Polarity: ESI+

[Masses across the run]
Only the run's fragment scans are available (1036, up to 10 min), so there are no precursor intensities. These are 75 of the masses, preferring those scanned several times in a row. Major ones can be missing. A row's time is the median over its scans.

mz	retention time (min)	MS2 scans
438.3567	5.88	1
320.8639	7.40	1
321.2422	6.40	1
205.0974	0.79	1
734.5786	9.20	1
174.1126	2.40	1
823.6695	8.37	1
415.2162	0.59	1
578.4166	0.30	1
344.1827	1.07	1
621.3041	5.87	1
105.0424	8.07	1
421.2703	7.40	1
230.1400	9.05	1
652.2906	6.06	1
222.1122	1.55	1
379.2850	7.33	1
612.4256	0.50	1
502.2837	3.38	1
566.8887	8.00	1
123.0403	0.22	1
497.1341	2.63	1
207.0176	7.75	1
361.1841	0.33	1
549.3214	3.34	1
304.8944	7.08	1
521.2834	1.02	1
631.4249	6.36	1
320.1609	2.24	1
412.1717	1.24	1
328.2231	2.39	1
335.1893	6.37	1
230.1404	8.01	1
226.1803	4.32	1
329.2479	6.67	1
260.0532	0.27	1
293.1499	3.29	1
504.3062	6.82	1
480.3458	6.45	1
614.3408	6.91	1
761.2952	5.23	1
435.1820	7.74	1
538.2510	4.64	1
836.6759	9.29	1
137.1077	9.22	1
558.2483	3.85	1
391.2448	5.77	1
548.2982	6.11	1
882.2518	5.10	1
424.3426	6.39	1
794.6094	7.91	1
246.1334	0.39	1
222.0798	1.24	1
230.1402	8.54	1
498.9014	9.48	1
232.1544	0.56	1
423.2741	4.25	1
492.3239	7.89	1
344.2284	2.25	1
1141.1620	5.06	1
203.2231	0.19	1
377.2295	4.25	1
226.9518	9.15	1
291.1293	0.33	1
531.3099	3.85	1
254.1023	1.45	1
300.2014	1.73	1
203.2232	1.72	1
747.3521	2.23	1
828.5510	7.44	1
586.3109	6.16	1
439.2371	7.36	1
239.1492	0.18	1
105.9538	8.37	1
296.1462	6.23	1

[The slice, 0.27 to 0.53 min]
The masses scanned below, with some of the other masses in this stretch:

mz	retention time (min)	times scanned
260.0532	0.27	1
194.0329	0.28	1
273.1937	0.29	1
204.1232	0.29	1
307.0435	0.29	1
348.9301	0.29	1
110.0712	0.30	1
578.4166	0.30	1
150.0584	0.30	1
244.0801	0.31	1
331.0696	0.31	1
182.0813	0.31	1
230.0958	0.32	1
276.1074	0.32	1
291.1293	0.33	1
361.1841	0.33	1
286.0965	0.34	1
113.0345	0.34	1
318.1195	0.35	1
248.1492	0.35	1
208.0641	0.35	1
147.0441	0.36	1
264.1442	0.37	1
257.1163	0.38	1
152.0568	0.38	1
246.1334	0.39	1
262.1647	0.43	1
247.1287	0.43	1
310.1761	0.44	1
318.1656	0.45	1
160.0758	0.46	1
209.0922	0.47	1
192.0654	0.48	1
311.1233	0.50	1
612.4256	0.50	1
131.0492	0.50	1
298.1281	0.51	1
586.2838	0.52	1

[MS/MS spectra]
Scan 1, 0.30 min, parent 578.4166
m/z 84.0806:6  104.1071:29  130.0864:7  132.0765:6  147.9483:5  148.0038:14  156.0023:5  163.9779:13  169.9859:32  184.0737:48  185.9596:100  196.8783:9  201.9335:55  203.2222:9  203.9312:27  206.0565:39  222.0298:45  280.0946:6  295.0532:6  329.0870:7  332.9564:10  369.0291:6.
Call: LPC 22:1, C30H60NO7P, [M+H]+; lysophosphatidylcholine by its class-specific fragments.
Annotated peaks: m/z 84.0806 C5H10N+; m/z 104.1071 C5H14NO+; m/z 130.0864 C6H12NO2+; m/z 169.9859 C2H5NO6P+; m/z 184.0737 C5H15NO4P+; m/z 280.0946 C10H19NO6P+

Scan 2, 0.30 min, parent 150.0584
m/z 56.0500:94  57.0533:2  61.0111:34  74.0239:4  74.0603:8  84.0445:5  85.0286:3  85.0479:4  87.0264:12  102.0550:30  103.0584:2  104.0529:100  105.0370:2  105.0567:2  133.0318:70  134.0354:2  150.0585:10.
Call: Neutral formula C5H11NO2S ([M+H]+); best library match Methionine, SMILES CSCCC(N)C(=O)O. Compound class: Carboxylic acids and derivatives.
Annotated peaks: m/z 56.0500 C3H6N+ (C2H6O2S lost); m/z 61.0111 C2H5S+ (C3H7NO2 lost); m/z 74.0239 C2H4NO2+ (C3H8S lost); m/z 74.0603 C3H8NO+ (C2H4OS lost); m/z 84.0445 C4H6NO+; m/z 85.0286 C4H5O2+; m/z 87.0264 C4H7S+ (CH5NO2 lost); m/z 102.0550 C4H8NO2+ (CH4S lost); m/z 104.0529 C4H10NS+ (CH2O2 lost); m/z 105.0370 C4H9OS+ (CH3NO lost); m/z 133.0318 C5H9O2S+ (NH3 lost); m/z 150.0585 C5H12NO2S+ (precursor)

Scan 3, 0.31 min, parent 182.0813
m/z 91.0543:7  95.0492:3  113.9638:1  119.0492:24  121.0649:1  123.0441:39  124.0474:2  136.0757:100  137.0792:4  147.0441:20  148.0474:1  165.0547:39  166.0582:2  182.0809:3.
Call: [M+H]+ of Tyrosine (C9H11NO3); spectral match. NC(Cc1ccc(O)cc1)C(=O)O. Compound class: Organic acids and derivatives > Carboxylic acids and derivatives.
Annotated peaks: m/z 91.0543 C7H7+ (C2H5NO3 lost); m/z 95.0492 C6H7O+ (C3H5NO2 lost); m/z 119.0492 C8H7O+ (CH5NO2 lost); m/z 121.0649 C8H9O+ (CH3NO2 lost); m/z 123.0441 C7H7O2+ (C2H5NO lost); m/z 136.0757 C8H10NO+ (CH2O2 lost); m/z 147.0441 C9H7O2+ (H2O + NH3 lost); m/z 165.0547 C9H9O3+ (NH3 lost); m/z 182.0809 C9H12NO3+ (precursor)

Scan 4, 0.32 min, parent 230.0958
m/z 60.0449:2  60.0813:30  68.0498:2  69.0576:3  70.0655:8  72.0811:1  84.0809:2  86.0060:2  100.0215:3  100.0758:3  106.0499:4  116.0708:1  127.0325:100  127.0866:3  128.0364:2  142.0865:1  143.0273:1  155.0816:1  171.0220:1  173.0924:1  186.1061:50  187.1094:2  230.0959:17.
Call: Putatively Ergothioneine (C9H15N3O2S, [M+H]+): C[N+](C)(C)C(Cc1c[nH]c(=S)[nH]1)C(=O)[O-]. Compound class: Organic acids and derivatives / Carboxylic acids and derivatives.
Annotated peaks: m/z 60.0813 C3H10N+ protonated trimethylamine; m/z 68.0498 C4H6N+ (C5H10N2O2S lost); m/z 86.0060 C3H4NS+ (C6H12N2O2 lost); m/z 100.0215 C4H6NS+ (C5H10N2O2 lost); m/z 127.0325 C5H7N2S+ (C4H9NO2 lost); m/z 143.0273 C5H7N2OS+ (C4H9NO lost); m/z 171.0220 C6H7N2O2S+ (C3H9N lost); m/z 186.1061 C8H16N3S+ (CO2 lost); m/z 230.0959 C9H16N3O2S+ (precursor)

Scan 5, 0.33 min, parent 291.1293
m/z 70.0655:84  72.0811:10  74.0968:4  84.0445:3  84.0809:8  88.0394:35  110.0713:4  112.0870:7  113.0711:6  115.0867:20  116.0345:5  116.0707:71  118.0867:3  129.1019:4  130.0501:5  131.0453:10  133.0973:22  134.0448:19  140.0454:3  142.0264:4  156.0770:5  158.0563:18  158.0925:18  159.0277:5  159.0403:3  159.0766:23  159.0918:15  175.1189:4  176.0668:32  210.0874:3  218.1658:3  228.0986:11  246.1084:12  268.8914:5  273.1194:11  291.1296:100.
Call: C10H18N4O6, [M+H]+: Argininosuccinic acid or an isomer (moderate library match). C(N)(CCCNC(=N)NC(CC(=O)O)C(=O)O)C(=O)O. Compound class: Organic acids and derivatives > Carboxylic acids and derivatives.
Annotated peaks: m/z 70.0655 C4H8N+; m/z 72.0811 C4H10N+; m/z 88.0394 C3H6NO2+; m/z 112.0870 C5H10N3+ (C5H9NO6 lost); m/z 113.0711 C5H9N2O+ (C5H10N2O5 lost); m/z 115.0867 C5H11N2O+ (C5H8N2O5 lost); m/z 116.0707 C5H10NO2+ (C5H9N3O4 lost); m/z 131.0453 C4H7N2O3+ (C6H12N2O3 lost); m/z 133.0973 C5H13N2O2+ (C5H6N2O4 lost); m/z 134.0448 C4H8NO4+ (C6H11N3O2 lost); m/z 158.0563 C5H8N3O3+ (C5H11NO3 lost); m/z 159.0766 C6H11N2O3+ (C4H8N2O3 lost); m/z 176.0668 C5H10N3O4+ (C5H9NO2 lost); m/z 210.0874 C9H12N3O3+; m/z 228.0986 C9H14N3O4+ (CH5NO2 lost); m/z 246.1084 C9H16N3O5+ (CH3NO lost); m/z 273.1194 C10H17N4O5+ (H2O lost); m/z 291.1296 C10H19N4O6+ (precursor)

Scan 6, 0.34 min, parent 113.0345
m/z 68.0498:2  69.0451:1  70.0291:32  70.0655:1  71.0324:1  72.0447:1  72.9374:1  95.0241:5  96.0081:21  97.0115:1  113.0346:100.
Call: C4H4N2O2, seen as [M+H]+. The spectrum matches Uracil, O=c1cc[nH]c(=O)[nH]1 (MSI level 2). (Organoheterocyclic compounds / Diazines).
Annotated peaks: m/z 69.0451 C3H5N2+ (CO2 lost); m/z 70.0291 C3H4NO+ (HNCO lost); m/z 95.0241 C4H3N2O+ (H2O lost); m/z 96.0081 C4H2NO2+ (NH3 lost); m/z 113.0346 C4H5N2O2+ (precursor)

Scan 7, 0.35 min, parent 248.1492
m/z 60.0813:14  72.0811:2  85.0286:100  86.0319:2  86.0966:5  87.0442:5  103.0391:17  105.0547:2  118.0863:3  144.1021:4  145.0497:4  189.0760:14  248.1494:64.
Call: Lipid CAR 4:0;O (C11H21NO5, [M+H]+), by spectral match. Class: acylcarnitine.
Annotated peaks: m/z 60.0813 C3H10N+ (C8H12O5 lost); m/z 85.0286 C4H5O2+ (C7H17NO3 lost); m/z 103.0391 C4H7O3+ (C7H15NO2 lost); m/z 144.1021 C7H14NO2+ (C4H8O3 lost); m/z 189.0760 C8H13O5+ (C3H9N lost); m/z 248.1494 C11H22NO5+ (precursor)

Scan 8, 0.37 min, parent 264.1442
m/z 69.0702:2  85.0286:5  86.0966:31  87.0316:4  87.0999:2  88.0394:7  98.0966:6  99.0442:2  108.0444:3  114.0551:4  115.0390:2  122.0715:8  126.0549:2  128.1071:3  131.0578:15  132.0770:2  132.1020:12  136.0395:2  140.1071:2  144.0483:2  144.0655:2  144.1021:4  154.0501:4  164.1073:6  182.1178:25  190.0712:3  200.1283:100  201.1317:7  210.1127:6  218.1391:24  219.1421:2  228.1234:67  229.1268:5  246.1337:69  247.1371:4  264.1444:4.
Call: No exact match. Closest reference: a known compound, CC(C)CC(NC(C=O)C(O)C(O)C(O)CO)C(=O)O ([M+H]+ 294.1547), shifted by -30.0106 (-CH2O). (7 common, 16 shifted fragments) So [M+H]+ of C11H21NO6. The formula is firmer than the structure.
Annotated peaks: m/z 85.0286 C4H5O2+ (C7H17NO4 lost); m/z 86.0966 C5H12N+ (C6H10O6 lost); m/z 88.0394 C3H6NO2+ (C8H16O4 lost); m/z 98.0966 C6H12N+ (C5H10O6 lost); m/z 99.0442 C5H7O2+ (C6H15NO4 lost); m/z 114.0551 C5H8NO2+ (C6H14O4 lost); m/z 126.0549 C6H8NO2+; m/z 128.1071 C7H14NO+ (C4H8O5 lost); m/z 132.1020 C6H14NO2+ (C5H8O4 lost); m/z 140.1071 C8H14NO+ (C3H8O5 lost); m/z 144.0655 C6H10NO3+ (C5H12O3 lost); m/z 144.1021 C7H14NO2+ (C4H8O4 lost); m/z 164.1073 C10H14NO+; m/z 182.1178 C10H16NO2+; m/z 190.0712 C7H12NO5+ (C4H10O lost); m/z 200.1283 C10H18NO3+ (CH2O2 + H2O lost); m/z 210.1127 C11H16NO3+ (3 H2O lost); m/z 218.1391 C10H20NO4+ (CH2O2 lost); m/z 228.1234 C11H18NO4+ (2 H2O lost); m/z 246.1337 C11H20NO5+ (H2O lost); m/z 264.1444 C11H22NO6+ (precursor)

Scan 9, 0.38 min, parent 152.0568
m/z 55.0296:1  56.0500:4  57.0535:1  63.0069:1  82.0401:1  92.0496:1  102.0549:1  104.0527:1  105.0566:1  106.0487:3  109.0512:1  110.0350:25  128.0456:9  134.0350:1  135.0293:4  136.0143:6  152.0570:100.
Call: Composition C5H6N5O+; not identified further. Estimated probability 1.00. Class: Imidazopyrimidines.
Annotated peaks: m/z 56.0500 C3H6N+ (C2N4O lost); m/z 110.0350 C4H4N3O+ (CH2N2 lost); m/z 135.0293 C5H3N4O+ (NH3 lost); m/z 152.0570 C5H6N5O+ (precursor)

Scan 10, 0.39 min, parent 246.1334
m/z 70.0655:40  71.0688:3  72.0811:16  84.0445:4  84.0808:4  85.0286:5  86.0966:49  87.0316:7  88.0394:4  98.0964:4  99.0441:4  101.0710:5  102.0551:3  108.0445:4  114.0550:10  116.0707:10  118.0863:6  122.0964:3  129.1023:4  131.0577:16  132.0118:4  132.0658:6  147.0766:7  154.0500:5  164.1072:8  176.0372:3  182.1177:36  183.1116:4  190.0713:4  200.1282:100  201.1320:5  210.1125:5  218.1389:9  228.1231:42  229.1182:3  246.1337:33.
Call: Appears at about the same time as scan 8, and the two masses fit one molecule, C11H21NO6, as [M+H]+ there and [M+H-H2O]+ here. So this ion is probably C11H20NO5+.
Annotated peaks: m/z 70.0655 C4H8N+ (C7H12O5 lost); m/z 72.0811 C4H10N+ (C7H10O5 lost); m/z 85.0286 C4H5O2+ (C7H15NO3 lost); m/z 86.0966 C5H12N+ (C6H8O5 lost); m/z 108.0445 C6H6NO+; m/z 114.0550 C5H8NO2+ (C6H12O3 lost); m/z 116.0707 C5H10NO2+ (C6H10O3 lost); m/z 118.0863 C5H12NO2+ (C6H8O3 lost); m/z 132.0658 C5H10NO3+ (C6H10O2 lost); m/z 164.1072 C10H14NO+; m/z 182.1177 C10H16NO2+ (CH2O2 + H2O lost); m/z 190.0713 C7H12NO5+ (C4H8 lost); m/z 200.1282 C10H18NO3+ (CH2O2 lost); m/z 210.1125 C11H16NO3+ (2 H2O lost); m/z 218.1389 C10H20NO4+ (CO lost); m/z 228.1231 C11H18NO4+ (H2O lost); m/z 246.1337 C11H20NO5+ (precursor)

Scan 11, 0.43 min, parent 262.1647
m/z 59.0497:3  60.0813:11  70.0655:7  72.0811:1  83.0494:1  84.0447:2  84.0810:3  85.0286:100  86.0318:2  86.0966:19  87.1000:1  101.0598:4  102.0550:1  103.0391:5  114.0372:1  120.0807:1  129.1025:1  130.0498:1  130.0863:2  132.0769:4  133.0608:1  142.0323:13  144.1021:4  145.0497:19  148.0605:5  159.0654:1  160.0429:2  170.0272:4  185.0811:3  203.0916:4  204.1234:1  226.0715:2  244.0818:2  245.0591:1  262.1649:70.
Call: Level 3: CAR 5:0;O | C12H23NO5 | [M+H]+. Only the carbons, unsaturation and extra oxygens of the chain are known.
Annotated peaks: m/z 60.0813 C3H10N+; m/z 70.0655 C4H8N+ (C8H16O5 lost); m/z 85.0286 C4H5O2+ (C8H19NO3 lost); m/z 86.0966 C5H12N+ (C7H12O5 lost); m/z 103.0391 C4H7O3+ (C8H17NO2 lost); m/z 144.1021 C7H14NO2+ (C5H10O3 lost); m/z 145.0497 C6H9O4+ (C6H15NO lost); m/z 148.0605 C5H10NO4+ (C7H14O lost); m/z 203.0916 C9H15O5+ (C3H9N lost); m/z 262.1649 C12H24NO5+ (precursor)

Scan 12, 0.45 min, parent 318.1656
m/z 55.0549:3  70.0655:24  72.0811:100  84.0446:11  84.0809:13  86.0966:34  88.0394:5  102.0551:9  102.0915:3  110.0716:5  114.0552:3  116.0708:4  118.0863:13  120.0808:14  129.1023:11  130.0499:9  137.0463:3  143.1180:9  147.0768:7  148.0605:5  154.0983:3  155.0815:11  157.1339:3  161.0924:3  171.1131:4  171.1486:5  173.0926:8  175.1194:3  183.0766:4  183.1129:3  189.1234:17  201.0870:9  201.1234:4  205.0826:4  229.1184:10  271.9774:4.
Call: Ion C13H24N3O6+, likely [M+H]+ of C13H23N3O6; structure open. Estimated probability 0.95.
Annotated peaks: m/z 70.0655 C4H8N+; m/z 72.0811 C4H10N+; m/z 84.0446 C4H6NO+; m/z 84.0809 C5H10N+; m/z 86.0966 C5H12N+; m/z 88.0394 C3H6NO2+; m/z 102.0551 C4H8NO2+; m/z 110.0716 C5H8N3+; m/z 118.0863 C5H12NO2+; m/z 120.0808 C8H10N+ (C5H14N2O6 lost); m/z 129.1023 C6H13N2O+ (C7H11NO5 lost); m/z 130.0499 C5H8NO3+ (C8H16N2O3 lost); m/z 143.1180 C7H15N2O+ (C6H9NO5 lost); m/z 147.0768 C5H11N2O3+ (C8H13NO3 lost); m/z 148.0605 C5H10NO4+ (C8H14N2O2 lost); m/z 155.0815 C7H11N2O2+ (C6H13NO4 lost); m/z 171.1486 C9H19N2O+ (C4H5NO5 lost); m/z 173.0926 C7H13N2O3+ (C6H11NO3 lost); m/z 189.1234 C8H17N2O3+ (C5H7NO3 lost); m/z 201.0870 C8H13N2O4+ (C5H11NO2 lost); m/z 229.1184 C10H17N2O4+ (C3H7NO2 lost)

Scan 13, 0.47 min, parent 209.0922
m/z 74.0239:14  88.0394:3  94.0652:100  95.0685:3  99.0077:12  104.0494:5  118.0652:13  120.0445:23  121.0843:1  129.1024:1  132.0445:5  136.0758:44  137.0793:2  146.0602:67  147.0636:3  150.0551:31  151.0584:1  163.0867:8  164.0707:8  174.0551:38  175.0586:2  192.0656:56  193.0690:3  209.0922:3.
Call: [M+H]+ of Kynurenine (C10H12N2O3); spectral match. c1cccc(N)c1C(=O)CC(N)C(=O)O. (Organooxygen compounds).
Annotated peaks: m/z 74.0239 C2H4NO2+ (C8H9NO lost); m/z 88.0394 C3H6NO2+ (C7H7NO lost); m/z 94.0652 C6H8N+ (piece *c1ccccc1N); m/z 99.0077 C4H3O3+ (C6H10N2 lost); m/z 104.0494 C7H6N+ (C3H7NO3 lost); m/z 118.0652 C8H8N+ (C2H5NO3 lost); m/z 120.0445 C7H6NO+ (piece *C(=O)c1ccccc1N); m/z 132.0445 C8H6NO+ (C2H7NO2 lost); m/z 136.0758 C8H10NO+ (piece *CC(=O)c1ccccc1N); m/z 146.0602 C9H8NO+ (CH5NO2 lost); m/z 150.0551 C8H8NO2+ (C2H5NO lost); m/z 163.0867 C9H11N2O+ (CH2O2 lost); m/z 164.0707 C9H10NO2+ (CH3NO lost); m/z 174.0551 C10H8NO2+ (H2O + NH3 lost); m/z 192.0656 C10H10NO3+ (NH3 lost); m/z 209.0922 C10H13N2O3+ (precursor)

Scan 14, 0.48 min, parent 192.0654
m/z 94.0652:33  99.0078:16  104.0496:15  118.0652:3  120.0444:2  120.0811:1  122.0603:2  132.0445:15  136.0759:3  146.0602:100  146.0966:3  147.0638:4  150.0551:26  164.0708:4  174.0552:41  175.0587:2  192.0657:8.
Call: Elutes with scan 13, and the two masses fit one molecule, C10H12N2O3, as [M+H]+ there and [M+H-NH3]+ here. The ion is then C10H10NO3+.
Annotated peaks: m/z 94.0652 C6H8N+ (C4H2O3 lost); m/z 99.0078 C4H3O3+ (C6H7N lost); m/z 104.0496 C7H6N+ (C3H4O3 lost); m/z 132.0445 C8H6NO+ (C2H4O2 lost); m/z 146.0602 C9H8NO+ (CH2O2 lost); m/z 150.0551 C8H8NO2+ (C2H2O lost); m/z 174.0552 C10H8NO2+ (H2O lost); m/z 192.0657 C10H10NO3+ (precursor)

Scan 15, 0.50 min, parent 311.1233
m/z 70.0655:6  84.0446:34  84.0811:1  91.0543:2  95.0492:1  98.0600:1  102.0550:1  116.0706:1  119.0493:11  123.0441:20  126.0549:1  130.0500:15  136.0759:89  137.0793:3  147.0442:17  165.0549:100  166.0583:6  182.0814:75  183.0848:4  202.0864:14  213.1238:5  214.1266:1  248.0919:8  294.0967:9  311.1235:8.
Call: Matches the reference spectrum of Glutamyltyrosine. Formula C14H18N2O6, ion [M+H]+, structure NC(CCC(=O)NC(Cc1ccc(O)cc1)C(=O)O)C(=O)O. Class: Organic acids and derivatives > Carboxylic acids and derivatives.
Annotated peaks: m/z 84.0446 C4H6NO+; m/z 102.0550 C4H8NO2+ (piece *CCC(N)C(=O)O); m/z 119.0493 C8H7O+ (C6H12N2O5 lost); m/z 123.0441 C7H7O2+ (C7H12N2O4 lost); m/z 130.0500 C5H8NO3+ (piece *C(=O)CCC(N)C(=O)O); m/z 136.0759 C8H10NO+ tyrosine immonium; m/z 147.0442 C9H7O2+ (C5H12N2O4 lost); m/z 165.0549 C9H9O3+ (piece *C(Cc1ccc(O)cc1)C(=O)O); m/z 182.0814 C9H12NO3+ (piece *NC(Cc1ccc(O)cc1)C(=O)O); m/z 202.0864 C12H12NO2+ (C2H7NO4 lost); m/z 248.0919 C13H14NO4+ (CH5NO2 lost); m/z 294.0967 C14H16NO6+ (NH3 lost); m/z 311.1235 C14H19N2O6+ (precursor)

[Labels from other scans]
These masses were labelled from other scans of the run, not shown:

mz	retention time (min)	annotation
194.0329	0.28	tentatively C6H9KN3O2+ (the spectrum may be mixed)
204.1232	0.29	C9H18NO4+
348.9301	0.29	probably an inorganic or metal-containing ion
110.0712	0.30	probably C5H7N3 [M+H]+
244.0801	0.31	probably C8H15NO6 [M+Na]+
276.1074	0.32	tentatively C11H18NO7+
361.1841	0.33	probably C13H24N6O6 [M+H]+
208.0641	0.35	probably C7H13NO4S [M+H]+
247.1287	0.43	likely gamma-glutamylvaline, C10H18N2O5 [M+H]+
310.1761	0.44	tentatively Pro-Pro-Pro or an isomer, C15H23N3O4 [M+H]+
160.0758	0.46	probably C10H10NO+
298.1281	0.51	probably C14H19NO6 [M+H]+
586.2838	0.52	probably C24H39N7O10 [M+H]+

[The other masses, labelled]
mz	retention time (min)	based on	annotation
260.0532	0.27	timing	probably [M+K]+ of the molecule that gives 244.0801 (C8H15NO6)
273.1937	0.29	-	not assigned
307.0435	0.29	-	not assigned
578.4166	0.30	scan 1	LPC 22:1, C30H60NO7P [M+H]+
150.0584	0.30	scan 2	putatively Methionine, C5H11NO2S [M+H]+
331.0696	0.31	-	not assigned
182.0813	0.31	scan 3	putatively Tyrosine, C9H11NO3 [M+H]+
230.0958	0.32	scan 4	putatively Ergothioneine, C9H15N3O2S [M+H]+
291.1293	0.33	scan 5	tentatively Argininosuccinic acid or an isomer, C10H18N4O6 [M+H]+
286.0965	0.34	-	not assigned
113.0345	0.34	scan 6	putatively Uracil, C4H4N2O2 [M+H]+
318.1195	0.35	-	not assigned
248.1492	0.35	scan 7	putatively CAR 4:0;O, C11H21NO5 [M+H]+
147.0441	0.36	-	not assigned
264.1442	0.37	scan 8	probably C11H21NO6 [M+H]+
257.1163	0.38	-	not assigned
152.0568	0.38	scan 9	C5H6N5O+
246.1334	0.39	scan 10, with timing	probably [M+H-H2O]+ of the molecule that gives 264.1442 (C11H21NO6)
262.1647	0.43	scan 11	CAR 5:0;O, C12H23NO5 [M+H]+
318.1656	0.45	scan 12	probably C13H23N3O6 [M+H]+
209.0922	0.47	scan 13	putatively Kynurenine, C10H12N2O3 [M+H]+
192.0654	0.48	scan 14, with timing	probably [M+H-NH3]+ of the molecule that gives 209.0922 (putatively Kynurenine)
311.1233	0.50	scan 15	putatively Glutamyltyrosine, C14H18N2O6 [M+H]+
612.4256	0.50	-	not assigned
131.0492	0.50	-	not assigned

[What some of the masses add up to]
- At 0.31 min, 2 masses probably come from one molecule, C8H15NO6: 244.0801 [M+Na]+ and 260.0532 [M+K]+.
- At 0.37 min, 2 masses probably come from one molecule, C11H21NO6: 264.1442 [M+H]+ and 246.1334 [M+H-H2O]+.
- At 0.47 min, 2 masses probably come from one molecule, putatively Kynurenine (C10H12N2O3): 209.0922 [M+H]+ and 192.0654 [M+H-NH3]+.